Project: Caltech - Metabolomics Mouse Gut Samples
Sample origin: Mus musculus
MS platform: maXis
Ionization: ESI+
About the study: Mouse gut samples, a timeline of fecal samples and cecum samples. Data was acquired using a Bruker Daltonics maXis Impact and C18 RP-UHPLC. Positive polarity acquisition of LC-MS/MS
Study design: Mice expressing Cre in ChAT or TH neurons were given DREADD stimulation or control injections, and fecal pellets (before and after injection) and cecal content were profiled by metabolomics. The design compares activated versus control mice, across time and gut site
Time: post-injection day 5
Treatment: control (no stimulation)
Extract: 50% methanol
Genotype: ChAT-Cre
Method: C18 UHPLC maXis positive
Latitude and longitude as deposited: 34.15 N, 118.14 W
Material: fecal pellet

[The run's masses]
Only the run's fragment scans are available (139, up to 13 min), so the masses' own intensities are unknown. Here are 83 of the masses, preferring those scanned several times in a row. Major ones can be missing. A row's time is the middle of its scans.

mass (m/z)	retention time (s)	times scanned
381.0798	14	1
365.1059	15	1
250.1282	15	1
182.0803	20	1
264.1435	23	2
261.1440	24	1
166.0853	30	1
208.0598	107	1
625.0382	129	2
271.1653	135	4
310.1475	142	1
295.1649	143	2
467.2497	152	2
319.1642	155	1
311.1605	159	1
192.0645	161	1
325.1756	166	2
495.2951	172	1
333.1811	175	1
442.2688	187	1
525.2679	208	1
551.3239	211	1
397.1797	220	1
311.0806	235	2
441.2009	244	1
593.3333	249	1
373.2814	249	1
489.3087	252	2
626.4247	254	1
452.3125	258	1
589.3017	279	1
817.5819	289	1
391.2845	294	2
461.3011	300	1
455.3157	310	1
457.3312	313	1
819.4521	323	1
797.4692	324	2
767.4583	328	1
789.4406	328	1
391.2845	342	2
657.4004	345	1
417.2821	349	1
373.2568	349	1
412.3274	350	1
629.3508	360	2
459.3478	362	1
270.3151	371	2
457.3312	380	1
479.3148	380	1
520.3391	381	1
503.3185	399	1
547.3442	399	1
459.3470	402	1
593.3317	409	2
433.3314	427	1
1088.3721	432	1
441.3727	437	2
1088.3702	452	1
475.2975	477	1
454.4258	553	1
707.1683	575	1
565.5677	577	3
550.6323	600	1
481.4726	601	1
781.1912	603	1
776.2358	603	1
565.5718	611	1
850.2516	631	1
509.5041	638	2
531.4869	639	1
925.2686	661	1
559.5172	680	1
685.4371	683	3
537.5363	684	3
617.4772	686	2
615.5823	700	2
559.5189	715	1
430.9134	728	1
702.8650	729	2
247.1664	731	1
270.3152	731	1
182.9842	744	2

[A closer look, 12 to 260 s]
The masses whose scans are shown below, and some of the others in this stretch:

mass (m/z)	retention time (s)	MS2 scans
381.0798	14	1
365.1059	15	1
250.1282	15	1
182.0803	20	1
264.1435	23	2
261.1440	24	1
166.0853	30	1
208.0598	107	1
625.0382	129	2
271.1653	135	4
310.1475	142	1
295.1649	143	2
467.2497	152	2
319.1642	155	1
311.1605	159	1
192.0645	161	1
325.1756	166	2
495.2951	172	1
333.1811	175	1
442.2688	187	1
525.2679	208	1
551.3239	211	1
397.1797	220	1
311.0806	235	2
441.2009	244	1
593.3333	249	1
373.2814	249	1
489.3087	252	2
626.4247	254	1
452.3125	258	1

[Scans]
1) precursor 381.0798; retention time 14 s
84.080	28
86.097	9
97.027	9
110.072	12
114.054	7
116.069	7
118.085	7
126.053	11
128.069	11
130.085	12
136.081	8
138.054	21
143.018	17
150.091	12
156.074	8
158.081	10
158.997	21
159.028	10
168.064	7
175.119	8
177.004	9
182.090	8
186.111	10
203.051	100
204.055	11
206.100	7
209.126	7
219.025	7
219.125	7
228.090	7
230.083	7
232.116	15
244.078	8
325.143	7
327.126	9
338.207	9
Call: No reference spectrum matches. No confident formula. By mass alone: 168.064 C8H10NO3+, 138.054 C7H8NO2+, 130.085 C6H12NO2+, 114.054 C5H8NO2+, 84.080 C5H10N+. Often a marker: 84.080 (lysine or pipecolate immonium); isomers are possible.

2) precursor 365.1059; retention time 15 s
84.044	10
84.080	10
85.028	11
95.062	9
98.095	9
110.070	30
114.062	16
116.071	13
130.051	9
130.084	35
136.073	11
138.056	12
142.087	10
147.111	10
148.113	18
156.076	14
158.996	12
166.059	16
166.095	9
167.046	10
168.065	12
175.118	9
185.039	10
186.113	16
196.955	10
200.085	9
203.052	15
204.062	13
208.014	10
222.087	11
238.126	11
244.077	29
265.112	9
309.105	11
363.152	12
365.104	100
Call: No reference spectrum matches. No confident formula. Mass differences fit C6H10O5 to 203.052. By mass alone: 166.059 C7H8N3O2+, 156.076 C6H10N3O2+, 110.070 C5H8N3+, 98.095 C6H12N+, 85.028 C4H5O2+, 84.080 C5H10N+, 84.044 C4H6NO+. Often a marker: 110.070 (histidine immonium), 84.080 (lysine or pipecolate immonium), 84.044 (glutamate or glutamine fragment); isomers are possible.

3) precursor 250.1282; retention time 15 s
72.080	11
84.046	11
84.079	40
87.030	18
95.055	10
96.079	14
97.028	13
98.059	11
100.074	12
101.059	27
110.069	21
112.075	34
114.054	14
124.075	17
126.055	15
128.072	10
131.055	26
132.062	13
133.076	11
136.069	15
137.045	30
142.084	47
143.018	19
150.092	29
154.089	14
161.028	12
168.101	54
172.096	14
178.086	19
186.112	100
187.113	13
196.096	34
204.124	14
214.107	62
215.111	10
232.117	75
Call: Likely formula C10H19NO6 ([M+H]+, ion C10H20NO6+). Likely class: Carboxylic acids and derivatives. This scan alone may not settle the call.
Structure candidates for C10H19NO6 [M+H]+, most likely first: 9% CC(C)C(NCC(=O)C(O)C(O)CO)C(=O)O | 6% CC(C)C(NCC1(O)OCC(O)C1O)C(=O)O (in silico) | 85% something else
Peak assignments: 232.117 C10H18NO5+ loss of H2O | 196.096 C10H14NO3+ loss of 3 H2O | 186.112 C9H16NO3+ loss of CH2O2 + H2O | 178.086 C10H12NO2+ | 172.096 C8H14NO3+ loss of C2H6O3 | 168.101 C9H14NO2+ | 126.055 C6H8NO2+ | 124.075 C7H10NO+ | 114.054 C5H8NO2+ loss of C5H12O4 | 112.075 C6H10NO+ loss of C4H10O5 | 101.059 C5H9O2+ loss of C5H11NO4 | 98.059 C5H8NO+ loss of C5H12O5 | 97.028 C5H5O2+ | 84.079 C5H10N+ loss of C5H10O6 | 72.080 C4H10N+ loss of C6H10O6

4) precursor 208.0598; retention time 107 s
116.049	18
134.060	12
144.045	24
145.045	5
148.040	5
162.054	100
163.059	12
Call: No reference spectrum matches. Ranked ion formulas (unconfirmed): C10H10NO4+, score 0.70. Top candidate: [M+H]+ of C10H9NO4. Under C10H10NO4+: assigned ions: 162.054 C9H8NO2+, 116.049 C8H6N+. Mass differences fit CH2O2 to 162.054.

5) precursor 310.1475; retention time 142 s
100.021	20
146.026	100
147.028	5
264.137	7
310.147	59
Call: Ion formula probably C16H24NO3S+.
Structure candidates for C16H23NO3S [M+H]+, most likely first: 16% CCC(C)(C)c1ccc(OCC2NC(C(=O)O)CS2)cc1 | 6% Cc1ccc(C(C)(C)C)c(OCC2NC(C(=O)O)CS2)c1 | 78% something else
Peak assignments: 310.147 C16H24NO3S+ (precursor) | 146.026 C5H8NO2S+ loss of C11H16O | 100.021 C4H6NS+

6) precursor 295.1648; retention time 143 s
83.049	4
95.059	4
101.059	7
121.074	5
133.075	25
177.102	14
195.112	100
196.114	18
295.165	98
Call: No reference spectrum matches. Ranked ion formulas (unconfirmed): C15H23N2O4+, score 0.87. Top candidate: [M+H]+ of C15H22N2O4. Under C15H23N2O4+: assigned product ions: 195.112 C10H15N2O2+, 177.102 C10H13N2O+, 133.075 C8H9N2+, 101.059 C5H9O2+.

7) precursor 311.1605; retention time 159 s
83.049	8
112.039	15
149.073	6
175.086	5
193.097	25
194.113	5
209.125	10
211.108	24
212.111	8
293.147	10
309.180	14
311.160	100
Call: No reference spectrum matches. No confident formula. Mass differences fit H2O to 293.147. By mass alone: 112.039 C5H6NO2+.

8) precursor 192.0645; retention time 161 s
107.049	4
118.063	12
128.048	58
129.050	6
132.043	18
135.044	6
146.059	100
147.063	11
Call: [M+H]+ of C10H9NO3, probably (2-oxo-2,3-dihydro-1H-indol-3-yl)acetic acid, O=C(O)CC1C(O)=Nc2ccccc21. Likely class: Indoles and derivatives.
Structure candidates for C10H9NO3 [M+H]+, most likely first: 88% (2-oxo-2,3-dihydro-1H-indol-3-yl)acetic acid, O=C(O)CC1C(O)=Nc2ccccc21 | 12% something else
Peak assignments: 146.059 C9H8NO+ loss of CH2O2 | 135.044 C8H7O2+ loss of C2H3NO | 132.043 C8H6NO+ (*C1C(O)=Nc2ccccc21) | 128.048 C9H6N+ loss of CH2O2 + H2O

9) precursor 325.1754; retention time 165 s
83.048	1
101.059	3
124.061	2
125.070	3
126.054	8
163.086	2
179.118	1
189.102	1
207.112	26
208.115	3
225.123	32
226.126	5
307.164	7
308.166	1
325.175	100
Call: Ion formula probably C16H25N2O5+. The call may need more than this one scan.
Peak assignments: 325.175 C16H25N2O5+ (precursor) | 307.164 C16H23N2O4+ loss of H2O | 225.123 C11H17N2O3+ loss of C5H8O2 | 207.112 C11H15N2O2+ loss of C5H10O3 | 189.102 C11H13N2O+ loss of C5H12O4 | 163.086 C9H11N2O+ loss of C7H14O4 | 126.054 C6H8NO2+ loss of C10H17NO3 | 125.070 C6H9N2O+ | 101.059 C5H9O2+ | 83.048 C5H7O+

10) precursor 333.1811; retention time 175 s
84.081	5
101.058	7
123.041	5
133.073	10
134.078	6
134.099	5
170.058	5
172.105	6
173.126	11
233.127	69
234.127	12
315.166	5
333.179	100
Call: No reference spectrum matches. Ranked ion formulas (unconfirmed): C18H25N2O4+, score 0.18.

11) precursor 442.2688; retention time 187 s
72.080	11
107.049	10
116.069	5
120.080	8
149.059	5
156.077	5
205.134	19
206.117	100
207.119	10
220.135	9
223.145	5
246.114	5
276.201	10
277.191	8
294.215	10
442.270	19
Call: Likely formula C25H35N3O4 ([M+H]+, ion C25H36N3O4+). Likely class: Phenols.
Structure candidates for C25H35N3O4 [M+H]+, most likely first: 11% NCCCCN(CCCNC(=O)CCc1ccc(O)cc1)C(=O)CCc1ccc(O)cc1 (in silico) | 5% O=C(CCc1ccc(O)cc1)NCCCCNCCCNC(=O)CCc1ccc(O)cc1 (in silico) | 84% something else
Peak assignments: 442.270 C25H36N3O4+ (precursor) | 294.215 C16H28N3O2+ loss of C9H8O2 | 206.117 C12H16NO2+ | 149.059 C9H9O2+ | 120.080 C8H10N+ | 116.069 C5H10NO2+ | 107.049 C7H7O+ | 72.080 C4H10N+

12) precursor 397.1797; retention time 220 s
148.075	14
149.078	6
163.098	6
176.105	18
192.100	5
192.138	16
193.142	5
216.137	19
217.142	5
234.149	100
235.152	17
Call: Ion formula probably C19H29N2O5S+.

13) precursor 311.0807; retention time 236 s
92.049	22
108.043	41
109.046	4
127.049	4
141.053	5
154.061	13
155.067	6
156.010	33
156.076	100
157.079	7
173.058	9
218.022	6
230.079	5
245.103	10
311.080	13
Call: [M+H]+ of C12H14N4O4S, probably Sulfadimethoxine, COc1cc(NS(=O)(=O)c2ccc(N)cc2)nc(OC)n1. Likely class: Benzene and substituted derivatives.
Structure candidates for C12H14N4O4S [M+H]+, most likely first: 79% Sulfadimethoxine, COc1cc(NS(=O)(=O)c2ccc(N)cc2)nc(OC)n1 | 9% sulphamoprine, COc1cc(OC)nc(NS(=O)(=O)c2ccc(N)cc2)n1 | 5% Sulfadoxine, COc1ncnc(NS(=O)(=O)c2ccc(N)cc2)c1OC | 7% something else
Peak assignments: 311.080 C12H15N4O4S+ (precursor) | 245.103 C12H13N4O2+ loss of H2O2S | 218.022 C6H8N3O4S+ (*S(=O)(=O)Nc1cc(OC)nc(OC)n1) | 156.076 C6H10N3O2+ (*Nc1cc(OC)nc(OC)n1) | 156.010 C6H6NO2S+ (*S(=O)(=O)c1ccc(N)cc1) | 154.061 C6H8N3O2+ (*Nc1cc(OC)nc(OC)n1) | 141.053 C7H9O3+ loss of C5H6N4OS | 108.043 C6H6NO+ | 92.049 C6H6N+ (*c1ccc(N)cc1)

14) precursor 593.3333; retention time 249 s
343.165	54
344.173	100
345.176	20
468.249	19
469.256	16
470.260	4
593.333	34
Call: Likely formula C33H44N4O6 ([M+H]+, ion C33H45N4O6+). Likely class: Tetrapyrroles and derivatives.
Structure candidates for C33H44N4O6 [M+H]+, most likely first: 16% CCC1=C(C)C(Cc2[nH]c(C=C3N=C(CC4NC(=O)C(C)C4CC)C(C)=C3CCC(=O)O)c(CCC(=O)O)c2C)NC1=O (in silico) | 84% something else
Peak assignments: 593.333 C33H45N4O6+ (precursor) | 469.256 C28H37O6+ loss of C5H8N4 | 468.249 C31H34NO3+ | 344.173 C22H22N3O+ | 343.165 C22H21N3O+•

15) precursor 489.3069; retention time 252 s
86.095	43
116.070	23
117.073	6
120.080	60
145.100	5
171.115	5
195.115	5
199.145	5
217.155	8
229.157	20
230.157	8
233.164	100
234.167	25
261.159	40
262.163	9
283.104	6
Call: Likely formula C26H40N4O5 ([M+H]+, ion C26H41N4O5+).

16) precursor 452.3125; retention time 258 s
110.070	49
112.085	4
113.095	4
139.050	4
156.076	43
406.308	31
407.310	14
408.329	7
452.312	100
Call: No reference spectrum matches. No confident formula. By mass alone: 156.076 C6H10N3O2+, 113.095 C7H13O+, 110.070 C5H8N3+. Often a marker: 110.070 (histidine immonium); isomers are possible.

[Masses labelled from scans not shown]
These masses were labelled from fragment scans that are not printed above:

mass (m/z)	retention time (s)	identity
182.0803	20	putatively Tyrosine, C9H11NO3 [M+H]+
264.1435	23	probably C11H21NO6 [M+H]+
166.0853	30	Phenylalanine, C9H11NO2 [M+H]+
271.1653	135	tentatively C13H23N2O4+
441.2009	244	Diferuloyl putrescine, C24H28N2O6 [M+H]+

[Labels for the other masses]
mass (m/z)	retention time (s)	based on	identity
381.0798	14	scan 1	unknown
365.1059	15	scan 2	unknown
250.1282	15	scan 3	probably C10H19NO6 [M+H]+
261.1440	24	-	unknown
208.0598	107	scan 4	unknown
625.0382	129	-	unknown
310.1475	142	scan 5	tentatively C16H24NO3S+
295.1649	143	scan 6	unknown
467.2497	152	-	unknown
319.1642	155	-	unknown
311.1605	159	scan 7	unknown
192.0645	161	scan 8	likely (2-oxo-2,3-dihydro-1H-indol-3-yl)acetic acid, C10H9NO3 [M+H]+
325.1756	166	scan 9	tentatively C16H25N2O5+
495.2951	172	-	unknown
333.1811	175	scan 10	unknown
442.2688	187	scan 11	probably C25H35N3O4 [M+H]+
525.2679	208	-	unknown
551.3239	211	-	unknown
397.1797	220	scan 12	tentatively C19H29N2O5S+
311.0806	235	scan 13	likely Sulfadimethoxine, C12H14N4O4S [M+H]+, often an added standard
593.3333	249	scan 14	probably C33H44N4O6 [M+H]+
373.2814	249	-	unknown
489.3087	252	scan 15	probably C26H40N4O5 [M+H]+
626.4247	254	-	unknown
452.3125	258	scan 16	unknown